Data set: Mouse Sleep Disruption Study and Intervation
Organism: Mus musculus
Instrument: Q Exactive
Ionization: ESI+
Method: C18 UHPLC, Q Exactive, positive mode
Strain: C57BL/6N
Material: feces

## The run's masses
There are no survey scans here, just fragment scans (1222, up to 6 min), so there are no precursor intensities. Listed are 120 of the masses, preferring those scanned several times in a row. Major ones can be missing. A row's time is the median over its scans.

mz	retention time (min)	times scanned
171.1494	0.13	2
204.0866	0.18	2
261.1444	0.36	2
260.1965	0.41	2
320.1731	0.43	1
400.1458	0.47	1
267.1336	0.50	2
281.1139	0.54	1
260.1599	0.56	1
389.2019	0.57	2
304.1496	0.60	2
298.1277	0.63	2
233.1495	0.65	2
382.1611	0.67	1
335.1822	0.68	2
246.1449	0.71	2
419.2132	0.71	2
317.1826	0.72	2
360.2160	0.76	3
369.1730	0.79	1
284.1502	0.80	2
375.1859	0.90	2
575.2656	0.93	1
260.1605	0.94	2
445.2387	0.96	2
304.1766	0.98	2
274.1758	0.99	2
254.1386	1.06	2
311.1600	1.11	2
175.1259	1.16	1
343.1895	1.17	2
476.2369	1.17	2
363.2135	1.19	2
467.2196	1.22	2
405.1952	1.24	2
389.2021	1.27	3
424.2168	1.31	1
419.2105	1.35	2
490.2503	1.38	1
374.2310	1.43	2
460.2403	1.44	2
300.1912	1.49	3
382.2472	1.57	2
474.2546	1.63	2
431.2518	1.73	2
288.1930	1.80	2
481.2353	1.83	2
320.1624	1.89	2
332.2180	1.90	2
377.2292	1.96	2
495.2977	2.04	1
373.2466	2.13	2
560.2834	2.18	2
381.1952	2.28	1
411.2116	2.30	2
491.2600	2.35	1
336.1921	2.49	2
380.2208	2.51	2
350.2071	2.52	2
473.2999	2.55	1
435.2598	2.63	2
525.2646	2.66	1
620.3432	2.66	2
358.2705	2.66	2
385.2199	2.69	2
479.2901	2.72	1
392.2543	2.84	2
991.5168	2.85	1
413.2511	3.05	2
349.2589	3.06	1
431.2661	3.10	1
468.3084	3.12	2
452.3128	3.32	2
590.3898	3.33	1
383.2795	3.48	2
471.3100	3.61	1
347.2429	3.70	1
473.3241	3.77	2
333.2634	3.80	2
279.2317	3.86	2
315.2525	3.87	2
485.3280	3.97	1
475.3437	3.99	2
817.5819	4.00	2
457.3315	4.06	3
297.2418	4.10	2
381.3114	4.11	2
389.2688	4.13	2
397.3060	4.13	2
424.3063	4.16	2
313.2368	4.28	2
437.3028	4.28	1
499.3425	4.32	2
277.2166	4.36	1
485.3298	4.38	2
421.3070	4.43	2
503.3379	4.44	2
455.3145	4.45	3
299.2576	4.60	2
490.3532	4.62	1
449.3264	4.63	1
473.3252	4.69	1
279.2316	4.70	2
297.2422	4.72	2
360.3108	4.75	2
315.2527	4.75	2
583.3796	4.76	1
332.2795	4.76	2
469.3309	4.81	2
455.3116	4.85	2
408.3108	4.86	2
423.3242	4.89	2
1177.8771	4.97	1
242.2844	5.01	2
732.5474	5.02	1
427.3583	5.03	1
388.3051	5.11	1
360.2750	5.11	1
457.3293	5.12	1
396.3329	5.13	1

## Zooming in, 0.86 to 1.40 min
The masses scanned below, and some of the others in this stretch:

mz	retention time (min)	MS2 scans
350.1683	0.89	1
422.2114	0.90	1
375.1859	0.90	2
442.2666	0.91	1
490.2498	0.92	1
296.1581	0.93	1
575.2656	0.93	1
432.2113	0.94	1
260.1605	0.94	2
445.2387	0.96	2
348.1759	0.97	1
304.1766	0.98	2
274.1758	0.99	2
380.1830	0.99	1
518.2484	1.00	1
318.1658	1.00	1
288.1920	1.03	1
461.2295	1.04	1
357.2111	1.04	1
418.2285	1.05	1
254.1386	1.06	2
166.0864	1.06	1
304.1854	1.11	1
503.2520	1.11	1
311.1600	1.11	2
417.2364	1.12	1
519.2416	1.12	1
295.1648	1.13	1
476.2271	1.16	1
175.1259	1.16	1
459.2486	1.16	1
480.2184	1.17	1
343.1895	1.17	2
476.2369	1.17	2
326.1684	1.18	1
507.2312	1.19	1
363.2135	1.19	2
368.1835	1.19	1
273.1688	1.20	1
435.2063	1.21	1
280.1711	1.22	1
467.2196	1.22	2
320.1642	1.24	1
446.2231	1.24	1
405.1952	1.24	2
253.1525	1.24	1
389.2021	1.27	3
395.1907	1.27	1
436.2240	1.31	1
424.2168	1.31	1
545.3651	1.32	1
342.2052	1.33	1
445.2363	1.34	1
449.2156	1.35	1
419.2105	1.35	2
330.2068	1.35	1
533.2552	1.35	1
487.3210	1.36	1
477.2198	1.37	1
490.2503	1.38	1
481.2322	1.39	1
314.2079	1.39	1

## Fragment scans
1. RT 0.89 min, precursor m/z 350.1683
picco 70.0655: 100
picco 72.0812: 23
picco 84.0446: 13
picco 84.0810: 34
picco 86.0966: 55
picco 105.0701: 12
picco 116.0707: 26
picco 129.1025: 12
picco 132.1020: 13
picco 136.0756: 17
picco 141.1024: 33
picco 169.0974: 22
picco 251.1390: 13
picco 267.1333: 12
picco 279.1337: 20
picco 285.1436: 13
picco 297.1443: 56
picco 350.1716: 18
Likely formula C17H23N3O5 ([M+H]+, ion C17H24N3O5+). Estimated probability 0.97.
Annotated peaks: 70.0655 C4H8N+; 72.0812 C4H10N+; 84.0446 C4H6NO+; 84.0810 C5H10N+; 86.0966 C5H12N+; 105.0701 C8H9+; 116.0707 C5H10NO2+; 132.1020 C6H14NO2+; 136.0756 C8H10NO+; 141.1024 C7H13N2O+; 169.0974 C8H13N2O2+; 251.1390 C13H19N2O3+; 267.1333 C13H19N2O4+; 279.1337 C14H19N2O4+; 285.1436 C13H21N2O5+; 297.1443 C14H21N2O5+; 350.1716 C17H24N3O5+ precursor

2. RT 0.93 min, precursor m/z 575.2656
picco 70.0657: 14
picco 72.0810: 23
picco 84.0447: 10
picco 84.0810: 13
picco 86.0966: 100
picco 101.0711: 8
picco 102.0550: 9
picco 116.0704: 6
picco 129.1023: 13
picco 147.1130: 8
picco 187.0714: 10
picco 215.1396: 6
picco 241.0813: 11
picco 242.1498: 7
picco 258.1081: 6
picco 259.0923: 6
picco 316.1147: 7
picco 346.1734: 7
Likely formula C23H38N6O11 ([M+H]+, ion C23H39N6O11+). Estimated probability 0.94.
Annotated peaks: 70.0657 C4H8N+; 72.0810 C4H10N+; 84.0447 C4H6NO+; 84.0810 C5H10N+; 86.0966 C5H12N+; 101.0711 C4H9N2O+; 102.0550 C4H8NO2+; 116.0704 C5H10NO2+; 147.1130 C6H15N2O2+; 187.0714 C7H11N2O4+; 215.1396 C10H19N2O3+; 241.0813 C10H13N2O5+; 242.1498 C11H20N3O3+; 258.1081 C10H16N3O5+; 259.0923 C10H15N2O6+; 316.1147 C12H18N3O7+; 346.1734 C13H24N5O6+

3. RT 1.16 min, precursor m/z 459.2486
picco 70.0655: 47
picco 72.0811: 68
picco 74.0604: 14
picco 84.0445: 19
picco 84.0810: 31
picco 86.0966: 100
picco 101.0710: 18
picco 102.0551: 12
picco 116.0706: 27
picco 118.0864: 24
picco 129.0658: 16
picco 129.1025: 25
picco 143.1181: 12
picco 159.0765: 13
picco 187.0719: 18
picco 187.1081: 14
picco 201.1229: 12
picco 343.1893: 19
Low-mass fragments fit 159.0765 C6H11N2O3+, 143.1181 C7H15N2O+, 129.0658 C5H9N2O2+, 118.0864 C5H12NO2+, 116.0706 C5H10NO2+, 102.0551 C4H8NO2+, 101.0710 C4H9N2O+, 86.0966 C5H12N+, 84.0810 C5H10N+, 84.0445 C4H6NO+, 74.0604 C3H8NO+, 72.0811 C4H10N+, 70.0655 C4H8N+. Commonly read as 86.0966 (leucine or isoleucine immonium), 84.0810 (lysine or pipecolate immonium), 84.0445 (glutamate or glutamine fragment), though other structures fit. Candidate ion formulas, none certain: C25H35N2O6+, score 0.30. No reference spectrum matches.

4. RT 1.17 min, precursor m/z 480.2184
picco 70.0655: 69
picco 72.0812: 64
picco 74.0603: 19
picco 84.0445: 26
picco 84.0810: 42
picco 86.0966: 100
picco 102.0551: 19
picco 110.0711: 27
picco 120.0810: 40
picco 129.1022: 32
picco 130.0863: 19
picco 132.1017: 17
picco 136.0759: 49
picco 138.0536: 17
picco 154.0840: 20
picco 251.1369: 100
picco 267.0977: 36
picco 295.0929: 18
Low-mass fragments fit 110.0711 C5H8N3+, 102.0551 C4H8NO2+, 86.0966 C5H12N+, 84.0810 C5H10N+, 84.0445 C4H6NO+, 74.0603 C3H8NO+, 72.0812 C4H10N+, 70.0655 C4H8N+. Commonly read as 110.0711 (histidine immonium), 86.0966 (leucine or isoleucine immonium), 84.0810 (lysine or pipecolate immonium), though other structures fit. No confident formula. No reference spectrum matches.

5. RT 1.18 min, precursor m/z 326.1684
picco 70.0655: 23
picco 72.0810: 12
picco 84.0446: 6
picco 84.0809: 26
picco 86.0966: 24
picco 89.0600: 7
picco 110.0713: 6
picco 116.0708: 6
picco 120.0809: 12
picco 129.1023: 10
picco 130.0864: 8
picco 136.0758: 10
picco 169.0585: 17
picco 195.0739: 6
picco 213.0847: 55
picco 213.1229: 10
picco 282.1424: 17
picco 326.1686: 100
Likely formula C13H25N3O5 ([M+Na]+, ion C13H25N3NaO5+). Estimated probability 0.94.
Annotated peaks: 70.0655 C4H8N+; 72.0810 C4H10N+; 84.0446 C4H6NO+; 84.0809 C5H10N+; 86.0966 C5H12N+; 89.0600 C4H9O2+; 110.0713 C5H8N3+; 116.0708 C5H10NO2+; 136.0758 C8H10NO+; 169.0585 C5H10N2NaO3+; 195.0739 C7H12N2NaO3+; 213.0847 C7H14N2NaO4+; 213.1229 C10H17N2O3+; 282.1424 C11H21N3NaO4+; 326.1686 C13H25N3NaO5+ precursor

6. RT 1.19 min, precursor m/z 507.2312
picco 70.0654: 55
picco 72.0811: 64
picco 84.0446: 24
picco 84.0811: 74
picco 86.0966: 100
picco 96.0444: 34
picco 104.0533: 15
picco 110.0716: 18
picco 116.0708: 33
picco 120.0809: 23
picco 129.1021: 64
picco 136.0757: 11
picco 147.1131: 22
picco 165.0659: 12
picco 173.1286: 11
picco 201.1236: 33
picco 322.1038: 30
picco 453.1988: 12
Mass differences fit 3 H2O to 453.1988. Low-mass fragments fit 116.0708 C5H10NO2+, 86.0966 C5H12N+, 84.0811 C5H10N+, 84.0446 C4H6NO+, 72.0811 C4H10N+, 70.0654 C4H8N+. Commonly read as 86.0966 (leucine or isoleucine immonium), 84.0811 (lysine or pipecolate immonium), 84.0446 (glutamate or glutamine fragment), though other structures fit. Candidate ion formulas, none certain: C29H35N2O4S+, score 0.13. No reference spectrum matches.

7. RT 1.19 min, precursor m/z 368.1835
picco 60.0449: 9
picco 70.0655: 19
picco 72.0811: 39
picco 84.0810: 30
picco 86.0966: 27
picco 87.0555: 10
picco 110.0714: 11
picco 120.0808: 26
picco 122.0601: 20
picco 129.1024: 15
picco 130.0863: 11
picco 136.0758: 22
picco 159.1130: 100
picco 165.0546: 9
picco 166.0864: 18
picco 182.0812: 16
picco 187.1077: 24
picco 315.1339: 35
Best ion formula, uncertain: C17H26N3O6+. A better scan would help confirm this. Estimated probability 0.66.
Annotated peaks: 60.0449 C2H6NO+; 70.0655 C4H8N+; 72.0811 C4H10N+; 84.0810 C5H10N+; 86.0966 C5H12N+; 87.0555 C3H7N2O+; 110.0714 C5H8N3+; 122.0601 C7H8NO+; 136.0758 C8H10NO+; 159.1130 C7H15N2O2+; 165.0546 C9H9O3+; 166.0864 C9H12NO2+; 182.0812 C9H12NO3+; 187.1077 C8H15N2O3+; 315.1339 C17H19N2O4+
Ranked candidates for C17H25N3O6 [M+H]+: Ser-Val-Tyr, CC(C)C(NC(=O)C(N)CO)C(=O)NC(Cc1ccc(O)cc1)C(=O)O (18%); Val-Ser-Tyr, CC(C)C(N)C(=O)NC(CO)C(=O)NC(Cc1ccc(O)cc1)C(=O)O (3%); something else (79%)

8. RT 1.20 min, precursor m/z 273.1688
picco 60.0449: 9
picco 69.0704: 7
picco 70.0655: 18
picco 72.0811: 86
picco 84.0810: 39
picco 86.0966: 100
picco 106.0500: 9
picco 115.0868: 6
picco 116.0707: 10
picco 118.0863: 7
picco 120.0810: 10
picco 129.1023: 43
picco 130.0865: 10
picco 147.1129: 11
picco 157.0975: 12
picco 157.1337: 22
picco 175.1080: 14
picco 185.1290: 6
Low-mass fragments fit 115.0868 C5H11N2O+, 86.0966 C5H12N+, 84.0810 C5H10N+, 72.0811 C4H10N+, 70.0655 C4H8N+, 69.0704 C5H9+, 60.0449 C2H6NO+. Commonly read as 86.0966 (leucine or isoleucine immonium), 84.0810 (lysine or pipecolate immonium), 70.0655 (proline immonium), though other structures fit. No confident formula. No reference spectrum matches.

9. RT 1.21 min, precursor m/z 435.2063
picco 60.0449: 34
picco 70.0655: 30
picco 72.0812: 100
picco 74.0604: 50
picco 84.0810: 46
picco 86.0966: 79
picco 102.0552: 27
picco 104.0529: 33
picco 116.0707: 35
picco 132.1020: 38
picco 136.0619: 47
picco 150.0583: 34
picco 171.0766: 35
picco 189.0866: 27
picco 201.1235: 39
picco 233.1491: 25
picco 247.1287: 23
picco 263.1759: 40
Best ion formula, uncertain: C17H31N4O9+. A better scan would help confirm this. Estimated probability 0.69.
Annotated peaks: 60.0449 C2H6NO+; 70.0655 C4H8N+; 72.0812 C4H10N+; 74.0604 C3H8NO+; 84.0810 C5H10N+; 86.0966 C5H12N+; 102.0552 C4H8NO2+; 116.0707 C5H10NO2+; 132.1020 C6H14NO2+; 171.0766 C7H11N2O3+; 189.0866 C7H13N2O4+; 201.1235 C9H17N2O3+; 233.1491 C10H21N2O4+; 247.1287 C10H19N2O5+; 263.1759 C15H23N2O2+

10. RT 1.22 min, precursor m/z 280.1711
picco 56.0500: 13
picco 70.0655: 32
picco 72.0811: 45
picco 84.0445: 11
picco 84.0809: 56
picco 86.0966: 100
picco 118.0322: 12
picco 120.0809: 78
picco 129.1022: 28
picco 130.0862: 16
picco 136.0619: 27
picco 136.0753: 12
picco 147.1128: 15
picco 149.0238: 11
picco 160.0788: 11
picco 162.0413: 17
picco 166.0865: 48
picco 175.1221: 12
Low-mass fragments fit 86.0966 C5H12N+, 84.0809 C5H10N+, 84.0445 C4H6NO+, 72.0811 C4H10N+, 70.0655 C4H8N+, 56.0500 C3H6N+. Commonly read as 86.0966 (leucine or isoleucine immonium), 84.0809 (lysine or pipecolate immonium), 70.0655 (proline immonium), though other structures fit. Candidate ion formulas, none certain: C19H22NO+, score 0.23. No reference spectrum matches.

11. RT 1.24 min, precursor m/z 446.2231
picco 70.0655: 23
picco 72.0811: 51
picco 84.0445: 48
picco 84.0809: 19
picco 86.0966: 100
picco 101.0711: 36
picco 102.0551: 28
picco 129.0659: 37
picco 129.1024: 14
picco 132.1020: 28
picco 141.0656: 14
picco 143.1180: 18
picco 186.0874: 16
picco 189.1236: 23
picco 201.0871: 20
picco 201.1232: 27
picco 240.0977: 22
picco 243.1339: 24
Low-mass fragments fit 141.0656 C6H9N2O2+, 129.0659 C5H9N2O2+, 102.0551 C4H8NO2+, 101.0711 C4H9N2O+, 86.0966 C5H12N+, 84.0809 C5H10N+, 84.0445 C4H6NO+, 72.0811 C4H10N+, 70.0655 C4H8N+. Commonly read as 86.0966 (leucine or isoleucine immonium), 84.0809 (lysine or pipecolate immonium), 84.0445 (glutamate or glutamine fragment), though other structures fit. No confident formula. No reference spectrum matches.

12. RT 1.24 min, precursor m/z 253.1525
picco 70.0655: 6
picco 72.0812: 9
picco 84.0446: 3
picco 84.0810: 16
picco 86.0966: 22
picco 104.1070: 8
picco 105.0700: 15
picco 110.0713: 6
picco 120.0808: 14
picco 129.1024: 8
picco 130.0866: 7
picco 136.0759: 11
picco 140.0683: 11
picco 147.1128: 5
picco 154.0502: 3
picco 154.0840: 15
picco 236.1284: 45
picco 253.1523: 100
Likely formula C11H22N2O3 ([M+Na]+, ion C11H22N2NaO3+). Estimated probability 0.93.
Annotated peaks: 70.0655 C4H8N+; 72.0812 C4H10N+; 84.0446 C4H6NO+; 84.0810 C5H10N+; 86.0966 C5H12N+; 104.1070 C5H14NO+; 105.0700 C8H9+; 136.0759 C8H10NO+; 140.0683 C5H11NNaO2+; 147.1128 C6H15N2O2+; 154.0840 C6H13NNaO2+

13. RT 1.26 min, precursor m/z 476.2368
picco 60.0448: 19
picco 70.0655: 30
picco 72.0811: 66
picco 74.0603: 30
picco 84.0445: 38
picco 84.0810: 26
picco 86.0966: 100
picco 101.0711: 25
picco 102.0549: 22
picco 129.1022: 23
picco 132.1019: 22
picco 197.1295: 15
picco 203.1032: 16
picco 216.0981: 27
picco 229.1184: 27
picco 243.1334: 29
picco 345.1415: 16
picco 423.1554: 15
Best ion formula, uncertain: C19H34N5O9+. Estimated probability 0.53.
Annotated peaks: 60.0448 C2H6NO+; 70.0655 C4H8N+; 72.0811 C4H10N+; 74.0603 C3H8NO+; 84.0445 C4H6NO+; 84.0810 C5H10N+; 86.0966 C5H12N+; 101.0711 C4H9N2O+; 102.0549 C4H8NO2+; 132.1019 C6H14NO2+; 197.1295 C10H17N2O2+; 203.1032 C8H15N2O4+; 216.0981 C8H14N3O4+; 229.1184 C10H17N2O4+; 243.1334 C11H19N2O4+; 345.1415 C13H21N4O7+

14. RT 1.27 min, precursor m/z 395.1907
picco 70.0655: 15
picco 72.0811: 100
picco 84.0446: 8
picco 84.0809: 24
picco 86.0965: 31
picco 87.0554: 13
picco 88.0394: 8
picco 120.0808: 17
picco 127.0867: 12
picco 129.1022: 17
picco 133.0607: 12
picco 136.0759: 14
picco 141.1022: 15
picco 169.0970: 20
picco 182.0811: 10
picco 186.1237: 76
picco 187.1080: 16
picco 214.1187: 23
Tentatively Asn-Val-Tyr, CC(C)C(NC(=O)C(N)CC(N)=O)C(=O)NC(Cc1ccc(O)cc1)C(=O)O or a related isomer (C18H26N4O6, [M+H]+). Estimated probability 0.52.
Annotated peaks: 70.0655 C4H8N+; 72.0811 C4H10N+; 84.0446 C4H6NO+; 84.0809 C5H10N+; 86.0965 C5H12N+; 87.0554 C3H7N2O+; 88.0394 C3H6NO2+; 127.0867 C6H11N2O+; 133.0607 C4H9N2O3+; 136.0759 C8H10NO+; 141.1022 C7H13N2O+; 169.0970 C8H13N2O2+; 182.0811 C9H12NO3+; 186.1237 C8H16N3O2+; 187.1080 C8H15N2O3+; 214.1187 C9H16N3O3+

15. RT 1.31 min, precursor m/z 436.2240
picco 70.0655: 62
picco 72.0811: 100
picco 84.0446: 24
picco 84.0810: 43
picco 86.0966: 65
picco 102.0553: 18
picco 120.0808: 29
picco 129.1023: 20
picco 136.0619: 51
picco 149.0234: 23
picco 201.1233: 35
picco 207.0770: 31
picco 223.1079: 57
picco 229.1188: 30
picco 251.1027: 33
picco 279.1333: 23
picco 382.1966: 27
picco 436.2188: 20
Low-mass fragments fit 102.0553 C4H8NO2+, 86.0966 C5H12N+, 84.0810 C5H10N+, 84.0446 C4H6NO+, 72.0811 C4H10N+, 70.0655 C4H8N+. Commonly read as 86.0966 (leucine or isoleucine immonium), 84.0810 (lysine or pipecolate immonium), 84.0446 (glutamate or glutamine fragment), though other structures fit. No confident formula. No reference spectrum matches.

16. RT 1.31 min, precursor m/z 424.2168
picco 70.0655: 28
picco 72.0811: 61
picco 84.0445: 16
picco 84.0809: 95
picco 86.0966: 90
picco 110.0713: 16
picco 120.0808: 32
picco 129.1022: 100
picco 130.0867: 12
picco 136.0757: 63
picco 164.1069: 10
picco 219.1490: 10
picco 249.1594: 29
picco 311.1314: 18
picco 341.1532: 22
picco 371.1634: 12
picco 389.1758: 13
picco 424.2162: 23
Low-mass fragments fit 86.0966 C5H12N+, 84.0809 C5H10N+, 84.0445 C4H6NO+, 72.0811 C4H10N+, 70.0655 C4H8N+. Commonly read as 86.0966 (leucine or isoleucine immonium), 84.0809 (lysine or pipecolate immonium), 84.0445 (glutamate or glutamine fragment), though other structures fit. No confident formula. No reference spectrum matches.

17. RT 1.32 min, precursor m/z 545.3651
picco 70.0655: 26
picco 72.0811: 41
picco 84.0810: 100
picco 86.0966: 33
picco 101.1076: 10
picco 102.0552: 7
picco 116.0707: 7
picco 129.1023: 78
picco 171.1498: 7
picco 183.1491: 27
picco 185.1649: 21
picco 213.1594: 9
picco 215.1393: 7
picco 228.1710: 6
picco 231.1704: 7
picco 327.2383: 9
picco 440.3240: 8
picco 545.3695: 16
Likely formula C25H48N6O7 ([M+H]+, ion C25H49N6O7+). Estimated probability 0.81. Class: Carboxylic acids and derivatives.
Annotated peaks: 70.0655 C4H8N+; 72.0811 C4H10N+; 84.0810 C5H10N+; 86.0966 C5H12N+; 101.1076 C5H13N2+; 102.0552 C4H8NO2+; 116.0707 C5H10NO2+; 171.1498 C9H19N2O+; 183.1491 C10H19N2O+; 185.1649 C10H21N2O+; 213.1594 C11H21N2O2+; 215.1393 C10H19N2O3+; 228.1710 C11H22N3O2+; 231.1704 C11H23N2O3+; 327.2383 C16H31N4O3+; 440.3240 C22H42N5O4+; 545.3695 C25H49N6O7+ precursor
Ranked candidates for C25H48N6O7 [M+H]+: CCC(C)C(NC(=O)C(NC(=O)C(NC(=O)C(N)CCCCN)C(C)C)C(C)C)C(=O)NC(CO)C(=O)O (in silico) (9%); CC(C)CC(NC(=O)C(NC(=O)C(NC(=O)C(N)CCCCN)C(C)C)C(C)C)C(=O)NC(CO)C(=O)O (in silico) (3%); something else (88%)

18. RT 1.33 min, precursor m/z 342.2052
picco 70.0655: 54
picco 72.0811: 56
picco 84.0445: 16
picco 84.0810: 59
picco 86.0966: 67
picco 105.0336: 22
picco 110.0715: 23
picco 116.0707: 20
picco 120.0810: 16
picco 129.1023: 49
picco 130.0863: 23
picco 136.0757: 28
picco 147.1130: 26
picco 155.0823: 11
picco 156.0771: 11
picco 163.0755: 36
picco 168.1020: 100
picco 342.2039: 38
Low-mass fragments fit 147.1130 C6H15N2O2+, 116.0707 C5H10NO2+, 86.0966 C5H12N+, 84.0810 C5H10N+, 84.0445 C4H6NO+, 72.0811 C4H10N+, 70.0655 C4H8N+. Commonly read as 86.0966 (leucine or isoleucine immonium), 84.0810 (lysine or pipecolate immonium), 84.0445 (glutamate or glutamine fragment), though other structures fit. No confident formula. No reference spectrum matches.

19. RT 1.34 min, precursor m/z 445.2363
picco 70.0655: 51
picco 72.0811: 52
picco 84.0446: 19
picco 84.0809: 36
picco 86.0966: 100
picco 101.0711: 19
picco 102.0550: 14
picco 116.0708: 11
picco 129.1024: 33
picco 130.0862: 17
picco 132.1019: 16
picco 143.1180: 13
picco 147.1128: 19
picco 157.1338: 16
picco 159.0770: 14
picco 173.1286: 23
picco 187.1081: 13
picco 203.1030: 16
Likely formula C24H32N2O6 ([M+H]+, ion C24H33N2O6+). A better scan would help confirm this. Estimated probability 0.76.
Annotated peaks: 70.0655 C4H8N+; 72.0811 C4H10N+; 84.0446 C4H6NO+; 84.0809 C5H10N+; 86.0966 C5H12N+; 101.0711 C4H9N2O+; 102.0550 C4H8NO2+; 116.0708 C5H10NO2+; 132.1019 C6H14NO2+; 143.1180 C7H15N2O+; 147.1128 C6H15N2O2+; 157.1338 C8H17N2O+; 159.0770 C6H11N2O3+; 173.1286 C8H17N2O2+; 187.1081 C8H15N2O3+; 203.1030 C8H15N2O4+
Ranked candidates for C24H32N2O6 [M+H]+: JBIR-94, COc1cc(CCC(=O)NCCCCNC(=O)CCc2ccc(O)c(OC)c2)ccc1O (46%); something else (54%)

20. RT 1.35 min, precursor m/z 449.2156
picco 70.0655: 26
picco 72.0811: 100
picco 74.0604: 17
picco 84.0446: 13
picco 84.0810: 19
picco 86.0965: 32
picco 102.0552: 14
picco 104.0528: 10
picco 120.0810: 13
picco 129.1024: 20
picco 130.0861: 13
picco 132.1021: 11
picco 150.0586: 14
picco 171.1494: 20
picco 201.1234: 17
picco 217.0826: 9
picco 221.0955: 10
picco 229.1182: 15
Low-mass fragments fit 132.1021 C6H14NO2+, 102.0552 C4H8NO2+, 86.0965 C5H12N+, 84.0810 C5H10N+, 84.0446 C4H6NO+, 74.0604 C3H8NO+, 72.0811 C4H10N+, 70.0655 C4H8N+. Commonly read as 86.0965 (leucine or isoleucine immonium), 84.0810 (lysine or pipecolate immonium), 70.0655 (proline immonium), though other structures fit. No confident formula. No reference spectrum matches.

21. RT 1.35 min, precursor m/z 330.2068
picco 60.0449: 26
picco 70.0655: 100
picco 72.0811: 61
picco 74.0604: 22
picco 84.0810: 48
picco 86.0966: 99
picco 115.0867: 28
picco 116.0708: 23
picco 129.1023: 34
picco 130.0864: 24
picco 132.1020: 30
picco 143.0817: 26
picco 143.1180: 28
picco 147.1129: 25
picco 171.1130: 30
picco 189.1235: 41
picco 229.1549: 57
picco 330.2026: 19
Low-mass fragments fit 116.0708 C5H10NO2+, 115.0867 C5H11N2O+, 86.0966 C5H12N+, 84.0810 C5H10N+, 74.0604 C3H8NO+, 72.0811 C4H10N+, 70.0655 C4H8N+, 60.0449 C2H6NO+. Commonly read as 86.0966 (leucine or isoleucine immonium), 84.0810 (lysine or pipecolate immonium), 70.0655 (proline immonium), though other structures fit. Candidate ion formulas, none certain: C20H28NO3+, score 0.31. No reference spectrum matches.

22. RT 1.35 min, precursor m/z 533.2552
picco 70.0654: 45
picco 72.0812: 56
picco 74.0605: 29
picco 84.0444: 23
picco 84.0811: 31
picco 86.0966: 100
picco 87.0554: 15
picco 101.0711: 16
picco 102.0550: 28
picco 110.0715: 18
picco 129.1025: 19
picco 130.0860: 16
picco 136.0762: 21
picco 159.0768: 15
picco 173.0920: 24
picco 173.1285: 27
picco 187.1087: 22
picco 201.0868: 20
Low-mass fragments fit 173.0920 C7H13N2O3+, 159.0768 C6H11N2O3+, 136.0762 C8H10NO+, 102.0550 C4H8NO2+, 101.0711 C4H9N2O+, 87.0554 C3H7N2O+, 86.0966 C5H12N+, 84.0811 C5H10N+, 84.0444 C4H6NO+, 74.0605 C3H8NO+, 72.0812 C4H10N+, 70.0654 C4H8N+. Commonly read as 136.0762 (tyrosine immonium), 86.0966 (leucine or isoleucine immonium), 84.0811 (lysine or pipecolate immonium), though other structures fit. Candidate ion formulas, none certain: C20H41N2O14+, score 0.19. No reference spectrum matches.

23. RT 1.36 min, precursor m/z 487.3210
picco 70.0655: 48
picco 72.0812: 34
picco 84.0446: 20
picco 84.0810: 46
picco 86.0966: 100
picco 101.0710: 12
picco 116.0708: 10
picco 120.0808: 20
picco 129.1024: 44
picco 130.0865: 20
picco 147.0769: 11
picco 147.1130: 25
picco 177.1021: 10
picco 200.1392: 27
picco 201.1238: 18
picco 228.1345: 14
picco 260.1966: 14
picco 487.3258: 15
Low-mass fragments fit 147.1130 C6H15N2O2+, 116.0708 C5H10NO2+, 101.0710 C4H9N2O+, 86.0966 C5H12N+, 84.0810 C5H10N+, 84.0446 C4H6NO+, 72.0812 C4H10N+, 70.0655 C4H8N+. Commonly read as 86.0966 (leucine or isoleucine immonium), 84.0810 (lysine or pipecolate immonium), 84.0446 (glutamate or glutamine fragment), though other structures fit. No confident formula. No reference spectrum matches. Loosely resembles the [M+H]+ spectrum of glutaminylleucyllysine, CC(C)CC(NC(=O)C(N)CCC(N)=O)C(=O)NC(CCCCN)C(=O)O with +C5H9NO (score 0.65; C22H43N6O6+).

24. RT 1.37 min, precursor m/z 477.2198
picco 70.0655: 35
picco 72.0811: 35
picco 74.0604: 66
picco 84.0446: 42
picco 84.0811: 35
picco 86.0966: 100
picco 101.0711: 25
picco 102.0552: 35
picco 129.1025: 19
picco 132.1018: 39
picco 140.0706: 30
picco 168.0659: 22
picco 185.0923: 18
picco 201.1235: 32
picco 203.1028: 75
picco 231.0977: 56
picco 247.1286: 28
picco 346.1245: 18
Likely formula C19H32N4O10 ([M+H]+, ion C19H33N4O10+). Estimated probability 0.79.
Annotated peaks: 70.0655 C4H8N+; 72.0811 C4H10N+; 74.0604 C3H8NO+; 84.0446 C4H6NO+; 84.0811 C5H10N+; 86.0966 C5H12N+; 101.0711 C4H9N2O+; 102.0552 C4H8NO2+; 132.1018 C6H14NO2+; 140.0706 C7H10NO2+; 168.0659 C8H10NO3+; 185.0923 C8H13N2O3+; 201.1235 C9H17N2O3+; 203.1028 C8H15N2O4+; 231.0977 C9H15N2O5+; 247.1286 C10H19N2O5+; 346.1245 C13H20N3O8+

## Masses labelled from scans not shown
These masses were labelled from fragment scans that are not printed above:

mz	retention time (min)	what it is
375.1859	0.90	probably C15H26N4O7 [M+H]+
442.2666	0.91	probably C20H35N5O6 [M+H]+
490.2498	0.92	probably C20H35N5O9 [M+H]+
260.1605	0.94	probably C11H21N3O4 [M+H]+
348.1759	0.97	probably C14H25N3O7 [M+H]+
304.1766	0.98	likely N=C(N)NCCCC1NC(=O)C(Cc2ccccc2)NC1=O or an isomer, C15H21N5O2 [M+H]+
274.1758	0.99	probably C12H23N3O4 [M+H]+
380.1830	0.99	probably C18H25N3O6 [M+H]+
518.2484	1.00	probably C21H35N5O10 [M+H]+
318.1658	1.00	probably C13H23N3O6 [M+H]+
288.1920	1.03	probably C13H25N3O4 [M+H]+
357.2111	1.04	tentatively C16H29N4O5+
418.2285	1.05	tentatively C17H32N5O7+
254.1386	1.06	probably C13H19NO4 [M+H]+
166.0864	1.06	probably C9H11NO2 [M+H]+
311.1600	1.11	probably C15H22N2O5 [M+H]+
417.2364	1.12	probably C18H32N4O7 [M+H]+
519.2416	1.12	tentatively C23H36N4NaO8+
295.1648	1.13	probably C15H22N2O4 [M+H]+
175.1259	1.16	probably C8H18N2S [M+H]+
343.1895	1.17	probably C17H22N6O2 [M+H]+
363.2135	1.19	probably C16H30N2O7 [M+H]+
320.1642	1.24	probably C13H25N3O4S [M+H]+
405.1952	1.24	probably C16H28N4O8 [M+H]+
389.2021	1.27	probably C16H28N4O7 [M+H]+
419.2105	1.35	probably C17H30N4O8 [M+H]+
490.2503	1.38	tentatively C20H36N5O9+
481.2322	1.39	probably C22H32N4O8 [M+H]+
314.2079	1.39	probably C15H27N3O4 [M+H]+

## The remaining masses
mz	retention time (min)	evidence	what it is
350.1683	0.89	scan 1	probably C17H23N3O5 [M+H]+
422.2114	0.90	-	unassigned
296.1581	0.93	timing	probably [M+Na]+ of the molecule that gives 274.1758 (C12H23N3O4)
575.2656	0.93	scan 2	probably C23H38N6O11 [M+H]+
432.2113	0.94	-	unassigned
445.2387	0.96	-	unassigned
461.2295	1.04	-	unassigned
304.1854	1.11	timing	probably [M+H]+ of the molecule that gives 326.1684 (C13H25N3O5)
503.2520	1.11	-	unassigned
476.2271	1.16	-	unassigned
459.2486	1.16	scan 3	unassigned
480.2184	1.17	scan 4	unassigned
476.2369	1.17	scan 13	tentatively C19H34N5O9+
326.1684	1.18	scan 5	probably C13H25N3O5 [M+Na]+
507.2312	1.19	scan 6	unassigned
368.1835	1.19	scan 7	tentatively C17H26N3O6+
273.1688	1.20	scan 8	unassigned
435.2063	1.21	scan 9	tentatively C17H31N4O9+
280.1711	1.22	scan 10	unassigned
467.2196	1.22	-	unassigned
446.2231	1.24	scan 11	unassigned
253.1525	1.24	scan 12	probably C11H22N2O3 [M+Na]+
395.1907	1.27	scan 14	tentatively Asn-Val-Tyr or an isomer, C18H26N4O6 [M+H]+
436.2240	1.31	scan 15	unassigned
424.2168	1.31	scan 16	unassigned
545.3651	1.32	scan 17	probably C25H48N6O7 [M+H]+
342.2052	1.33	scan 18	unassigned
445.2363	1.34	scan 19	probably C24H32N2O6 [M+H]+
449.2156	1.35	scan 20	unassigned
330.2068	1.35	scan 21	unassigned
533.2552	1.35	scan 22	unassigned
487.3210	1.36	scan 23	unassigned
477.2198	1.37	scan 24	probably C19H32N4O10 [M+H]+

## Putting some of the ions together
- At 0.99 min, 2 masses probably come from one molecule, C12H23N3O4: 274.1758 [M+H]+ and 296.1581 [M+Na]+.
- At 1.18 min, 2 masses probably come from one molecule, C13H25N3O5: 326.1684 [M+Na]+ and 304.1854 [M+H]+.